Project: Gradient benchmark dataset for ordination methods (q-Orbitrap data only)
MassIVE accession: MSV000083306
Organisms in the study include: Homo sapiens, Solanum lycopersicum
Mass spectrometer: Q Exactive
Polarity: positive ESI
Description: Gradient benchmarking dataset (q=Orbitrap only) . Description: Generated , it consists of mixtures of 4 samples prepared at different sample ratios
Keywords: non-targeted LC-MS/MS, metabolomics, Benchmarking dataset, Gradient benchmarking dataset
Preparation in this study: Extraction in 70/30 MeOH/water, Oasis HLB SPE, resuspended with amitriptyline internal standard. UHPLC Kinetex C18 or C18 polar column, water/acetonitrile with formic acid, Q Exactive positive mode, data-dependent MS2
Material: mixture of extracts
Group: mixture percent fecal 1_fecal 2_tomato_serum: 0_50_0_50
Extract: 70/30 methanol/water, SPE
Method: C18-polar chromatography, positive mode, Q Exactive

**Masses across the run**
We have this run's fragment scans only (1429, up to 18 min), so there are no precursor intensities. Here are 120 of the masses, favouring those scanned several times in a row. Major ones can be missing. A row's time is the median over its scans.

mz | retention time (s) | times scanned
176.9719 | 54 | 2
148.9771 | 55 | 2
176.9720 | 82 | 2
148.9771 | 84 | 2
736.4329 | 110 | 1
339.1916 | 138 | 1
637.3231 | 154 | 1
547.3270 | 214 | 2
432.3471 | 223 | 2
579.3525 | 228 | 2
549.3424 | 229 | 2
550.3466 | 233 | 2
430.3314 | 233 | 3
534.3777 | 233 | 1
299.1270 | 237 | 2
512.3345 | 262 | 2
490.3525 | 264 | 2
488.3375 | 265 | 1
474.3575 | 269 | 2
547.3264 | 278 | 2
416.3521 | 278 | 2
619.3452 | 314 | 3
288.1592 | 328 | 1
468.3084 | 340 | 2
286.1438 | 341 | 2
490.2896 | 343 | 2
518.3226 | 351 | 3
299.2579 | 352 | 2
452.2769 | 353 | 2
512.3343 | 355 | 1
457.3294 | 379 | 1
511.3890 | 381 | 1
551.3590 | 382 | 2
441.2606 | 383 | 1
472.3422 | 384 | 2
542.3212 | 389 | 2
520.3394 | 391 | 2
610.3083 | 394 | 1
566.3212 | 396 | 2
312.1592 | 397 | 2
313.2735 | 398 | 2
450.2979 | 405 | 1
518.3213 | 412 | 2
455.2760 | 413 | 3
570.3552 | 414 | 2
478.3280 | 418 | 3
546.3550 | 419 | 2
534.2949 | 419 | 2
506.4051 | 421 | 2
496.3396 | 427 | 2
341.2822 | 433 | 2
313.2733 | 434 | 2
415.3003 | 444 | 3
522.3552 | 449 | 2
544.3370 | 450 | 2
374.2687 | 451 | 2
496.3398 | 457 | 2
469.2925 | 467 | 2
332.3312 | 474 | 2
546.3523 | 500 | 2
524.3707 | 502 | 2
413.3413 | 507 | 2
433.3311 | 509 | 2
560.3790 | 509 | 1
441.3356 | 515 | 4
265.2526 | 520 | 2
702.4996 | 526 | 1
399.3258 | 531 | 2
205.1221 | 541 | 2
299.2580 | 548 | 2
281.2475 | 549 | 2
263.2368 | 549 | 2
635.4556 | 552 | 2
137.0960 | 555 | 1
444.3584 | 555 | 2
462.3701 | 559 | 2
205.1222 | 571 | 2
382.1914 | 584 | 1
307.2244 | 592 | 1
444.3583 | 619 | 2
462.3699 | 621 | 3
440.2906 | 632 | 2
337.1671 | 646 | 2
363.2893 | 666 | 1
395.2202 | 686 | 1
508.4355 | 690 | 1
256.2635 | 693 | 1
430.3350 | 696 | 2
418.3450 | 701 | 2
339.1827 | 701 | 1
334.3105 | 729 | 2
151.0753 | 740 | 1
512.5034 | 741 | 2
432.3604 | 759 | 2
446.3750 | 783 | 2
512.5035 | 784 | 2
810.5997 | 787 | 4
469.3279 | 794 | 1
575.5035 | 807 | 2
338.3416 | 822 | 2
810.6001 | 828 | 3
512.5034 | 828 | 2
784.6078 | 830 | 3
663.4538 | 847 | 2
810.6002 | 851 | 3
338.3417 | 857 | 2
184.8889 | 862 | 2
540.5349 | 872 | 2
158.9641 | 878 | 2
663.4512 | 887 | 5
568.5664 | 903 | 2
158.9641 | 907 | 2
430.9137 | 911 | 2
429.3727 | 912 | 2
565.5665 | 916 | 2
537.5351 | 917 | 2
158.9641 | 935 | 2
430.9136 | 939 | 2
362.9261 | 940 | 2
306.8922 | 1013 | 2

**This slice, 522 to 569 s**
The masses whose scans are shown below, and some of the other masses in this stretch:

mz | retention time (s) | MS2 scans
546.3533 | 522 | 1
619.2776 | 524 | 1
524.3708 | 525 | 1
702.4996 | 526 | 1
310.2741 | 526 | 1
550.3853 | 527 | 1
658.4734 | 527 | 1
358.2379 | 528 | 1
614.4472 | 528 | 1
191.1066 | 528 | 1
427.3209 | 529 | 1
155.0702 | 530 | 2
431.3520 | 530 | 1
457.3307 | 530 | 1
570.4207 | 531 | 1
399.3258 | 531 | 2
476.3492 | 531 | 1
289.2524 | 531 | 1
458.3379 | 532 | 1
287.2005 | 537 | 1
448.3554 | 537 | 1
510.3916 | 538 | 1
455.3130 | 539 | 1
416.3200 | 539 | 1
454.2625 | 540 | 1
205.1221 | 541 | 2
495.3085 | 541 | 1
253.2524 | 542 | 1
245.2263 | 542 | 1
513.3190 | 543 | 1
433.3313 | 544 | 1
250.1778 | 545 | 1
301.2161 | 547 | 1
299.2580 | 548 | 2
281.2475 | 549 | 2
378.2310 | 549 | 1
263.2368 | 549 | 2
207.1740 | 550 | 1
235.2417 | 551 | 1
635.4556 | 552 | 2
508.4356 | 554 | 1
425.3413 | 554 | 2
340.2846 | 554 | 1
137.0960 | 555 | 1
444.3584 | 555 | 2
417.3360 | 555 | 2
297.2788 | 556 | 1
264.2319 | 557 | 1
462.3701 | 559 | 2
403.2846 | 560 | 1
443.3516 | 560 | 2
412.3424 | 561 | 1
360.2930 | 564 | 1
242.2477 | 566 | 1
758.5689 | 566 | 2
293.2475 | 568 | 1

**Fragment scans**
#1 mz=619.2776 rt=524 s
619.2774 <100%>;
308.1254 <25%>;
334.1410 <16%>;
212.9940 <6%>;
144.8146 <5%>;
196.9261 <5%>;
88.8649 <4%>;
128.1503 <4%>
[M+Na]+ of C36H40N2O6; a weak lead is O=C(C1C(C=CC=Cc2ccc3c(c2)OCO3)C(C=Cc2ccc3c(c2)OCO3)C1C(=O)N1CCCCC1)N1CCCCC1 or something close to it. (p = 0.51). Class: Benzodioxoles. Another ion of the same compound would help confirm this.
Peaks:
- 308.1254: C17H19NNaO3+
- 334.1410: C19H21NNaO3+
- 619.2774: C36H40N2NaO6+ precursor

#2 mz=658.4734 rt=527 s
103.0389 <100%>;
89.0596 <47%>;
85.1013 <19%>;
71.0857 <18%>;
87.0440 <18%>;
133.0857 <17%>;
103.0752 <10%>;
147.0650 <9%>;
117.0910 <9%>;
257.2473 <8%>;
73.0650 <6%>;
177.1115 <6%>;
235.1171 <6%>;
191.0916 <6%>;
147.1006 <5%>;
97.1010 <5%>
[M+NH4]+ of C32H64O12; a weak lead is CCCCCCCCCCCCOCCOCCOCCOCCOCCOCCOCCOCCOCCOCC(=O)O or something close to it. (p = 0.51). Class: Carboxylic acids and derivatives.
Peaks:
- 71.0857: C5H11+
- 73.0650: C4H9O+
- 85.1013: C6H13+
- 87.0440: C4H7O2+
- 89.0596: C4H9O2+
- 97.1010: C7H13+
- 103.0389: C4H7O3+
- 103.0752: C5H11O2+
- 117.0910: C6H13O2+
- 133.0857: C6H13O3+
- 147.0650: C6H11O4+
- 147.1006: C7H15O3+
- 177.1115: C8H17O4+
- 191.0916: C8H15O5+
- 235.1171: C10H19O6+
- 257.2473: C16H33O2+
Structure candidates for C32H64O12 [M+NH4]+, most likely first:
- CCCCCCCCCCCCOCCOCCOCCOCCOCCOCCOCCOCCOCCOCC(=O)O: 36%
- not listed: 64%

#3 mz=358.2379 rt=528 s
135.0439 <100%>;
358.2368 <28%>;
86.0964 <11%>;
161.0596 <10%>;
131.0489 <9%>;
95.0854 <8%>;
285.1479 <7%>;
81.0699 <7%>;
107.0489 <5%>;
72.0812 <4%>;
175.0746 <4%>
[M+H]+ of C22H31NO3; a weak lead is CC(C)CNC(=O)C=CCCCCCCC=Cc1ccc2c(c1)OCO2 or something close to it. (p = 0.52). Class: Benzodioxoles.
Peaks:
- 72.0812: C4H10N+
- 81.0699: C6H9+
- 86.0964: C5H12N+
- 95.0854: C7H11+
- 107.0489: C7H7O+
- 131.0489: C9H7O+
- 135.0439: C8H7O2+
- 161.0596: C10H9O2+
- 175.0746: C11H11O2+
- 285.1479: C18H21O3+ (loss of C4H11N)
- 358.2368: C22H32NO3+ precursor
Structure candidates for C22H31NO3 [M+H]+, most likely first:
- CC(C)CNC(=O)C=CCCCCCCC=Cc1ccc2c(c1)OCO2: 39%
- 11-(1,3-benzodioxol-5-yl)-N-butan-2-ylundeca-2,10-dienamide, CCC(C)NC(=O)C=CCCCCCCC=Cc1ccc2c(c1)OCO2: 3%
- not listed: 58%

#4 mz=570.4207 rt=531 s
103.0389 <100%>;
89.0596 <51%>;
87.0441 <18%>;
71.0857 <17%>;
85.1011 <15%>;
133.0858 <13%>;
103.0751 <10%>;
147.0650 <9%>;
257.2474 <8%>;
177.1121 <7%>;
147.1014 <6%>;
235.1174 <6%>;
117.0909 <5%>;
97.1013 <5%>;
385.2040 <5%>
[M+NH4]+ of C28H56O10; a weak lead is CCCCCCCCCCCCOCCOCCOCCOCCOCCOCCOCCOCC(=O)O or something close to it. (p = 0.51). Class: Carboxylic acids and derivatives.
Peaks:
- 71.0857: C5H11+
- 85.1011: C6H13+
- 87.0441: C4H7O2+
- 89.0596: C4H9O2+
- 97.1013: C7H13+
- 103.0389: C4H7O3+
- 103.0751: C5H11O2+
- 117.0909: C6H13O2+
- 133.0858: C6H13O3+
- 147.0650: C6H11O4+
- 147.1014: C7H15O3+
- 177.1121: C8H17O4+
- 235.1174: C10H19O6+
- 257.2474: C16H33O2+
Structure candidates for C28H56O10 [M+NH4]+, most likely first:
- CCCCCCCCCCCCOCCOCCOCCOCCOCCOCCOCCOCC(=O)O: 33%
- not listed: 67%

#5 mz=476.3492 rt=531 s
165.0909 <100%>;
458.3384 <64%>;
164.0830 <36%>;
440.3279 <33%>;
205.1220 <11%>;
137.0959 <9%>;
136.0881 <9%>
Neutral losses: H2O to 458.3384, 2 H2O to 440.3279. Ranked ion formulas (unconfirmed): C27H46N3O4+, score 0.69. If right, neutral C27H45N3O4, [M+H]+. Under C27H46N3O4+: fragments: 458.3384 C27H44N3O3+, 440.3279 C27H42N3O2+, 205.1220 C13H17O2+, 165.0909 C10H13O2+, 137.0959 C9H13O+.

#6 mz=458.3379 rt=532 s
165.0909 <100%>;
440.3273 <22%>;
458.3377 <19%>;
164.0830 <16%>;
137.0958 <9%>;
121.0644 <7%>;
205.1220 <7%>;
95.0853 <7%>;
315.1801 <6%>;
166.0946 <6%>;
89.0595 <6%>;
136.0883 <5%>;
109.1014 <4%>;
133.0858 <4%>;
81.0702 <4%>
Neutral losses: H2O to 440.3273. Ranked ion formulas (unconfirmed): C27H44N3O3+, score 0.87; C25H49NO4P+, score 0.12. If right, neutral C27H43N3O3, [M+H]+. Under C27H44N3O3+: assigned ions: 440.3273 C27H42N3O2+, 205.1220 C13H17O2+, 165.0909 C10H13O2+, 137.0958 C9H13O+, 121.0644 C8H9O+, 109.1014 C8H13+, 95.0853 C7H11+, 81.0702 C6H9+.

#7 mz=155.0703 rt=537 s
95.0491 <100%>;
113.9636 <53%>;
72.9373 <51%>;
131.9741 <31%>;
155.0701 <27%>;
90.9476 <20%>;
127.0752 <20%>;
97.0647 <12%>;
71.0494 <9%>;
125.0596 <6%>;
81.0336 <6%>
The ion is C8H11O3+.

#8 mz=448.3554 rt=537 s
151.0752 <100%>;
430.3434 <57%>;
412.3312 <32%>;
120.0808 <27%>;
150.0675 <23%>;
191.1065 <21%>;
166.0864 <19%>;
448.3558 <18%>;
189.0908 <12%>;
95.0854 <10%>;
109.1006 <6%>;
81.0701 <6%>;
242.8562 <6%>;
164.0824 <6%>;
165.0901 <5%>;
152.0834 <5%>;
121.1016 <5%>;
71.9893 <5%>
Low-mass fragments fit 166.0864 C9H12NO2+, 120.0808 C8H10N+, 95.0854 C7H11+, 81.0701 C6H9+. Often a marker: 120.0808 (phenylalanine immonium); isomers are possible.

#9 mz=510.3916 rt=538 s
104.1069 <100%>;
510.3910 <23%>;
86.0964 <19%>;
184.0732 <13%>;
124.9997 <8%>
Probably LPC O-18:0, C26H56NO6P, as [M+H]+. (p = 0.76).
Peaks:
- 86.0964: C5H12N+
- 104.1069: C5H14NO+
- 124.9997: C2H6O4P+
- 184.0732: C5H15NO4P+
- 510.3910: C26H57NO6P+ precursor

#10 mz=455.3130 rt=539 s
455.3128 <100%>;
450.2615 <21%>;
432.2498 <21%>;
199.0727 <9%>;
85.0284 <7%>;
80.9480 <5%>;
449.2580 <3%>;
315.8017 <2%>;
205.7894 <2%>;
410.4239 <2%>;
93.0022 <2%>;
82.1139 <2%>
The ion is C27H44NaO4+. Another ion of the same compound would help confirm this.

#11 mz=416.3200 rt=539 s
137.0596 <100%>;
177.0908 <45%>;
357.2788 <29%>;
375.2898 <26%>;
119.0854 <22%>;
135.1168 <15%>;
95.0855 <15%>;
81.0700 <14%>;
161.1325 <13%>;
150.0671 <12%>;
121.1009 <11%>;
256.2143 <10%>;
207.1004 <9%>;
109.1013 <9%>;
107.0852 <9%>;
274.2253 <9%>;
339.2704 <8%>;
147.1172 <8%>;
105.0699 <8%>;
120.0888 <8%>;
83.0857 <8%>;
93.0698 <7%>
Low-mass fragments fit 161.1325 C12H17+, 147.1172 C11H15+, 137.0596 C8H9O2+, 135.1168 C10H15+, 121.1009 C9H13+, 119.0854 C9H11+, 109.1013 C8H13+, 107.0852 C8H11+, 105.0699 C8H9+, 95.0855 C7H11+, 93.0698 C7H9+, 83.0857 C6H11+, 81.0700 C6H9+. Ranked ion formulas (unconfirmed): C23H46NO3S+, score 0.15.

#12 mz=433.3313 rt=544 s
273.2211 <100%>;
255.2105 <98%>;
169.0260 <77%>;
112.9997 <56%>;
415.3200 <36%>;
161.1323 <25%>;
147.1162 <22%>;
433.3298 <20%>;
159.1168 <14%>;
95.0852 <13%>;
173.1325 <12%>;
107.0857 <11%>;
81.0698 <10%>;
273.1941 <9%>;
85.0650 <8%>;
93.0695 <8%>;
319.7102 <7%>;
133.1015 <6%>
[M+H]+ of C27H44O4; a weak lead is Barbourgenin, CC1C2C(CC3C4CCC5CC(O)CCC5(C)C4CCC32C)OC12CCC(CO)CO2 or something close to it. (p = 0.50).
Peaks:
- 81.0698: C6H9+
- 85.0650: C5H9O+
- 93.0695: C7H9+
- 95.0852: C7H11+
- 107.0857: C8H11+
- 133.1015: C10H13+
- 147.1162: C11H15+
- 159.1168: C12H15+
- 161.1323: C12H17+
- 173.1325: C13H17+
- 255.2105: C19H27+
- 273.2211: C19H29O+
- 415.3200: C27H43O3+ (loss of H2O)
- 433.3298: C27H45O4+ precursor
Structure candidates for C27H44O4 [M+H]+, most likely first:
- Barbourgenin, CC1C2C(CC3C4CCC5CC(O)CCC5(C)C4CCC32C)OC12CCC(CO)CO2: 8%
- CC1COC(C2(O)OC3CC4C5CCC6CC(O)CCC6(C)C5CCC4(C)C3C2C)C1: 3%
- not listed: 89%

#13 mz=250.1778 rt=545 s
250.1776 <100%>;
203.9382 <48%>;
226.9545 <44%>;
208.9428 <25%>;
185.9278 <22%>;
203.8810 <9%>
Likely inorganic or metal-containing ion. (p = 0.80)

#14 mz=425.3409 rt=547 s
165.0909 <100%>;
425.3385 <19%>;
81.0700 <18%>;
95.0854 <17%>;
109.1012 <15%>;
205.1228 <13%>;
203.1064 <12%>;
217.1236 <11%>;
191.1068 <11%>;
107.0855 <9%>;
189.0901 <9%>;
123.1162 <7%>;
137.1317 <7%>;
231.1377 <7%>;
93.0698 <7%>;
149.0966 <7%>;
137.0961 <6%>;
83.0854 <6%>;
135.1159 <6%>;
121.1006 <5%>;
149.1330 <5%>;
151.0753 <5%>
C29H45O2+; most likely C29H44O2 as [M+H]+. No structure assigned. (p = 0.92). Class: Prenol lipids.
Peaks:
- 81.0700: C6H9+
- 83.0854: C6H11+
- 93.0698: C7H9+
- 95.0854: C7H11+
- 107.0855: C8H11+
- 109.1012: C8H13+
- 121.1006: C9H13+
- 123.1162: C9H15+
- 135.1159: C10H15+
- 137.0961: C9H13O+
- 137.1317: C10H17+
- 149.0966: C10H13O+
- 149.1330: C11H17+
- 151.0753: C9H11O2+
- 165.0909: C10H13O2+
- 189.0901: C12H13O2+
- 191.1068: C12H15O2+
- 203.1064: C13H15O2+
- 205.1228: C13H17O2+
- 231.1377: C15H19O2+
- 425.3385: C29H45O2+ precursor
Structure candidates for C29H44O2 [M+H]+, most likely first:
- alpha-Tocotrienol, CC(C)=CCCC(C)=CCCC(C)=CCCC1(C)CCc2c(C)c(O)c(C)c(C)c2O1: 55%
- C=CC(=C(C)CCC=C(C)CCCC(C)C)C1(C)CCc2c(C)c(O)c(C)c(C)c2O1: 3%
- not listed: 42%

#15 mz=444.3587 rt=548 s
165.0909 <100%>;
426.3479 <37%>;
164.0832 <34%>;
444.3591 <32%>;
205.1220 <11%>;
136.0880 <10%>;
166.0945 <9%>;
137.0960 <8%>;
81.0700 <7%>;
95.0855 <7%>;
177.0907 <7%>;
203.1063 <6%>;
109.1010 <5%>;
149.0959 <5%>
Best formula C27H45N3O2 as [M+H]+; not identified further.
Peaks:
- 81.0700: C6H9+
- 95.0855: C7H11+
- 109.1010: C8H13+
- 136.0880: C9H12O+•
- 137.0960: C9H13O+
- 149.0959: C10H13O+
- 164.0832: C10H12O2+•
- 165.0909: C10H13O2+
- 177.0907: C11H13O2+
- 203.1063: C13H15O2+
- 205.1220: C13H17O2+
- 426.3479: C27H44N3O+ (loss of H2O)
- 444.3591: C27H46N3O2+ precursor

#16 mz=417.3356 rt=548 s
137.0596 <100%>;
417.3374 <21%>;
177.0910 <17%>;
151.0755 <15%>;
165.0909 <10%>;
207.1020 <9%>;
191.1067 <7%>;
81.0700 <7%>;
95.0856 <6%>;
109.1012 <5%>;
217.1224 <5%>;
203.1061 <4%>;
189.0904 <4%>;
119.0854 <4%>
The ion is C27H45O3+. (p = 0.99).
Peaks:
- 81.0700: C6H9+
- 95.0856: C7H11+
- 109.1012: C8H13+
- 119.0854: C9H11+
- 137.0596: C8H9O2+
- 151.0755: C9H11O2+
- 165.0909: C10H13O2+
- 177.0910: C11H13O2+
- 189.0904: C12H13O2+
- 191.1067: C12H15O2+
- 203.1061: C13H15O2+
- 207.1020: C12H15O3+
- 217.1224: C14H17O2+
- 417.3374: C27H45O3+ precursor

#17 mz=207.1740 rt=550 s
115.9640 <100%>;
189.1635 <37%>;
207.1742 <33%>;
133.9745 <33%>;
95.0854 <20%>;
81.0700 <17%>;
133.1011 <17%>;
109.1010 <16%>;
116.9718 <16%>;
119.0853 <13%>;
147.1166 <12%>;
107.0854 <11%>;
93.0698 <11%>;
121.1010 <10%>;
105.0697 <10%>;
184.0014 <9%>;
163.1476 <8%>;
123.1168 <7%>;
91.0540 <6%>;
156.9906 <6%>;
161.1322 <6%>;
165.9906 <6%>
C14H23O+; most likely C14H22O as [M+H]+. No structure assigned. (p = 0.89).
Peaks:
- 81.0700: C6H9+
- 91.0540: C7H7+
- 93.0698: C7H9+
- 95.0854: C7H11+
- 105.0697: C8H9+
- 107.0854: C8H11+
- 109.1010: C8H13+ (loss of C6H10O)
- 119.0853: C9H11+ (loss of C5H12O)
- 121.1010: C9H13+ (loss of C5H10O)
- 123.1168: C9H15+ (loss of C5H8O)
- 133.1011: C10H13+ (loss of C4H10O)
- 147.1166: C11H15+ (loss of C3H8O)
- 161.1322: C12H17+ (loss of C2H6O)
- 163.1476: C12H19+ (loss of C2H4O)
- 189.1635: C14H21+ (loss of H2O)
- 207.1742: C14H23O+ precursor

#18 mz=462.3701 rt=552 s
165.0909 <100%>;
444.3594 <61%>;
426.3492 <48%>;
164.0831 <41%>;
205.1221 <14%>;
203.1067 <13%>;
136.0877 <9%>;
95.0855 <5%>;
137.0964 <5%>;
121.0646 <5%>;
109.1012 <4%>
Neutral losses: H2O to 444.3594, 2 H2O to 426.3492. Ranked ion formulas (unconfirmed): C25H53NO4P+, score 0.78. If right, neutral C25H52NO4P, [M+H]+. Under C25H53NO4P+: peaks explained: 444.3594 C25H51NO3P+, 137.0964 C9H13O+, 121.0646 C8H9O+, 109.1012 C8H13+, 95.0855 C7H11+.

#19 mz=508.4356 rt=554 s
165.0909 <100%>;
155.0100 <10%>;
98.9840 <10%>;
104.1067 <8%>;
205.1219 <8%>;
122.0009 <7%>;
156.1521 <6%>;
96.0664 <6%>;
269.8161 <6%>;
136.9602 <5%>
C31H58NO4+; most likely C31H54O4 as [M+NH4]+. No structure assigned. (p = 0.80). Class: Prenol lipids. A better scan would help confirm this.
Peaks:
- 165.0909: C10H13O2+
- 205.1219: C13H17O2+

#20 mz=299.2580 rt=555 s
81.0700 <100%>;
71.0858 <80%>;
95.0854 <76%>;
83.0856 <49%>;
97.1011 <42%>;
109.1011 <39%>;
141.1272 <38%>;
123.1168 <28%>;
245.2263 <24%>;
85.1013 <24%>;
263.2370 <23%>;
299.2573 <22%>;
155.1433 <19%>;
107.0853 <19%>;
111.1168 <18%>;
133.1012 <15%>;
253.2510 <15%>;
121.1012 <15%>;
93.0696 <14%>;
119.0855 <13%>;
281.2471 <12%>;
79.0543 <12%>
The ion is C18H35O3+. (p = 1.00). Class: Fatty Acyls.
Peaks:
- 71.0858: C5H11+
- 79.0543: C6H7+
- 81.0700: C6H9+
- 83.0856: C6H11+
- 85.1013: C6H13+
- 93.0696: C7H9+
- 95.0854: C7H11+
- 97.1011: C7H13+
- 107.0853: C8H11+
- 109.1011: C8H13+
- 111.1168: C8H15+
- 119.0855: C9H11+
- 121.1012: C9H13+
- 123.1168: C9H15+
- 133.1012: C10H13+
- 141.1272: C9H17O+
- 155.1433: C10H19O+
- 245.2263: C18H29+ (loss of 3 H2O)
- 263.2370: C18H31O+ (loss of 2 H2O)
- 281.2471: C18H33O2+ (loss of H2O)
- 299.2573: C18H35O3+ precursor

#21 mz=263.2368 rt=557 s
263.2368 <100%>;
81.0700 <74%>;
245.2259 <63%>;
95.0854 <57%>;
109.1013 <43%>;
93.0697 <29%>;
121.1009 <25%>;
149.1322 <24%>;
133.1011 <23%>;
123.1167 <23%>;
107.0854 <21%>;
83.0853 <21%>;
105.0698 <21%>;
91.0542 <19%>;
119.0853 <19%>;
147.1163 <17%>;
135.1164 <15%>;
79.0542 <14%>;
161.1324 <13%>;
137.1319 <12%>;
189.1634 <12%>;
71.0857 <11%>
The ion is C18H31O+. (p = 1.00). Class: Fatty Acyls.
Peaks:
- 71.0857: C5H11+
- 79.0542: C6H7+
- 81.0700: C6H9+
- 83.0853: C6H11+
- 91.0542: C7H7+
- 93.0697: C7H9+
- 95.0854: C7H11+
- 105.0698: C8H9+
- 107.0854: C8H11+
- 109.1013: C8H13+
- 119.0853: C9H11+
- 121.1009: C9H13+
- 123.1167: C9H15+
- 133.1011: C10H13+
- 135.1164: C10H15+
- 137.1319: C10H17+
- 147.1163: C11H15+
- 149.1322: C11H17+
- 161.1324: C12H17+
- 189.1634: C14H21+ (loss of C4H10O)
- 245.2259: C18H29+ (loss of H2O)
- 263.2368: C18H31O+ precursor

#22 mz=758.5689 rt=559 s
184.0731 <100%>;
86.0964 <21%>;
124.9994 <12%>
[M+H]+ of PC 34:2, C42H80NO8P (rule-based lipid annotation). Only the total of carbons and double bonds is known.
Peaks:
- 86.0964: C5H12N+
- 124.9994: C2H6O4P+
- 184.0731: C5H15NO4P+

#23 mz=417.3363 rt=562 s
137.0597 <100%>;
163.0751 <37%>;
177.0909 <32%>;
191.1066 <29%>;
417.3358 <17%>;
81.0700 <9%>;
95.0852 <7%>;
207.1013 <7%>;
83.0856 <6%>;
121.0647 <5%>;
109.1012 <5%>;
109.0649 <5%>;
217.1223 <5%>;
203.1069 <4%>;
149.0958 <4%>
The ion is C27H45O3+. (p = 1.00). Class: Prenol lipids.
Peaks:
- 81.0700: C6H9+
- 83.0856: C6H11+
- 95.0852: C7H11+
- 109.0649: C7H9O+
- 109.1012: C8H13+
- 121.0647: C8H9O+
- 137.0597: C8H9O2+
- 149.0958: C10H13O+
- 163.0751: C10H11O2+
- 177.0909: C11H13O2+
- 191.1066: C12H15O2+
- 203.1069: C13H15O2+
- 207.1013: C12H15O3+
- 217.1223: C14H17O2+
- 417.3358: C27H45O3+ precursor

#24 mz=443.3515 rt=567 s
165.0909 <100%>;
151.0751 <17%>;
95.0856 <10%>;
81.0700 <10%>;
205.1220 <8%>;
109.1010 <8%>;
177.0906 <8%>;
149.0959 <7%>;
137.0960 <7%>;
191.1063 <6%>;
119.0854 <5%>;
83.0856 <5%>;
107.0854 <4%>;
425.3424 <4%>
The ion is C29H47O3+. (p = 1.00). Class: Prenol lipids.
Peaks:
- 81.0700: C6H9+
- 83.0856: C6H11+
- 95.0856: C7H11+
- 107.0854: C8H11+
- 109.1010: C8H13+
- 119.0854: C9H11+
- 137.0960: C9H13O+
- 149.0959: C10H13O+
- 151.0751: C9H11O2+
- 165.0909: C10H13O2+
- 177.0906: C11H13O2+
- 191.1063: C12H15O2+
- 205.1220: C13H17O2+
- 425.3424: C29H45O2+ (loss of H2O)

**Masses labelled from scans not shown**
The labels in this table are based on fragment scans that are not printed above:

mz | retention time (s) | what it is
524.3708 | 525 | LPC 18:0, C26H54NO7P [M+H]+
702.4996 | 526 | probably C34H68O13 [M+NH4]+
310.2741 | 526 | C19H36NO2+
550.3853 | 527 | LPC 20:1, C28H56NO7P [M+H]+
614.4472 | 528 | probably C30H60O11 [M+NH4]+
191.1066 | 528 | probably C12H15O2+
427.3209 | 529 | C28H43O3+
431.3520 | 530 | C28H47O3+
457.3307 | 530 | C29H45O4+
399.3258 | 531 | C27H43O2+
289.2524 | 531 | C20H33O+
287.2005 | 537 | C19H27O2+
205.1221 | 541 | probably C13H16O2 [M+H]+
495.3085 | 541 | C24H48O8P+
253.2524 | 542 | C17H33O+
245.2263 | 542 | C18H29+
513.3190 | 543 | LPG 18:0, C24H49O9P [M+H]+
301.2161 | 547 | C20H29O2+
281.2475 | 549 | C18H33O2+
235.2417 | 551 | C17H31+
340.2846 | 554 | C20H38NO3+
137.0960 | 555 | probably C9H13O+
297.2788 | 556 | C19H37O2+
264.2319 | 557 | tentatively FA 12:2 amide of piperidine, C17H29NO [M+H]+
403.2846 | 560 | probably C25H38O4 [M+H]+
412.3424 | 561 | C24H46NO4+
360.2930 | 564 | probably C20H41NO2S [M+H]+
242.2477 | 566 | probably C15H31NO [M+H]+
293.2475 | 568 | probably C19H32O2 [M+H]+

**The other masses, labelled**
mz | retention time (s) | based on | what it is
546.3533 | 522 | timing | probably [M+Na]+ of the molecule that gives 524.3708 (LPC 18:0)
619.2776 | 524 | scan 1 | tentatively O=C(C1C(C=CC=Cc2ccc3c(c2)OCO3)C(C=Cc2ccc3c(c2)OCO3)C1C(=O)N1CCCCC1)N1CCCCC1 or an isomer, C36H40N2O6 [M+Na]+
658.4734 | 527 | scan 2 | tentatively CCCCCCCCCCCCOCCOCCOCCOCCOCCOCCOCCOCCOCCOCC(=O)O or an isomer, C32H64O12 [M+NH4]+, usually a lab contaminant
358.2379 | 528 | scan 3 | tentatively CC(C)CNC(=O)C=CCCCCCCC=Cc1ccc2c(c1)OCO2 or an isomer, C22H31NO3 [M+H]+
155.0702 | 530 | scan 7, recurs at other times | probably C8H11O3+ (perhaps background, or a peak's tail)
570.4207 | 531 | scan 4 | tentatively CCCCCCCCCCCCOCCOCCOCCOCCOCCOCCOCCOCC(=O)O or an isomer, C28H56O10 [M+NH4]+, usually a lab contaminant
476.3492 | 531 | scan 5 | unknown
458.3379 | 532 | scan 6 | unknown
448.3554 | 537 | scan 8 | unknown
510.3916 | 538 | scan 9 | likely LPC O-18:0, C26H56NO6P [M+H]+
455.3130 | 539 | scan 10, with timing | probably [M+Na]+ of the molecule that gives 433.3313 (tentatively Barbourgenin or an isomer)
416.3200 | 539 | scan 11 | unknown
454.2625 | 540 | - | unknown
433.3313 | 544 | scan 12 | tentatively Barbourgenin or an isomer, C27H44O4 [M+H]+
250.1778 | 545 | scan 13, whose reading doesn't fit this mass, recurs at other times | unknown (perhaps background, or a peak's tail)
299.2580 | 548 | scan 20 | C18H35O3+
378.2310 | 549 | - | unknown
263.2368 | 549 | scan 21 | C18H31O+
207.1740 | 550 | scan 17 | probably C14H22O [M+H]+
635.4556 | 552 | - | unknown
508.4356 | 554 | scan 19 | probably C31H54O4 [M+NH4]+
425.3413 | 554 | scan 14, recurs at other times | probably C29H44O2 [M+H]+ (perhaps background, or a peak's tail)
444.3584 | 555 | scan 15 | probably C27H45N3O2 [M+H]+
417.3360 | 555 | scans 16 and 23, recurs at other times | C27H45O3+ (perhaps background, or a peak's tail)
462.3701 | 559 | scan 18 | unknown
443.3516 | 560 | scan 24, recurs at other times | C29H47O3+ (perhaps background, or a peak's tail)
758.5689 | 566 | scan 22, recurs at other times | PC 34:2, C42H80NO8P [M+H]+ (perhaps background, or a peak's tail)

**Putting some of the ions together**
- At 525 s, 2 masses probably come from one molecule, LPC 18:0 (C26H54NO7P): 524.3708 [M+H]+ and 546.3533 [M+Na]+.
- At 544 s, 2 masses probably come from one molecule, tentatively Barbourgenin or an isomer (C27H44O4): 433.3313 [M+H]+ and 455.3130 [M+Na]+.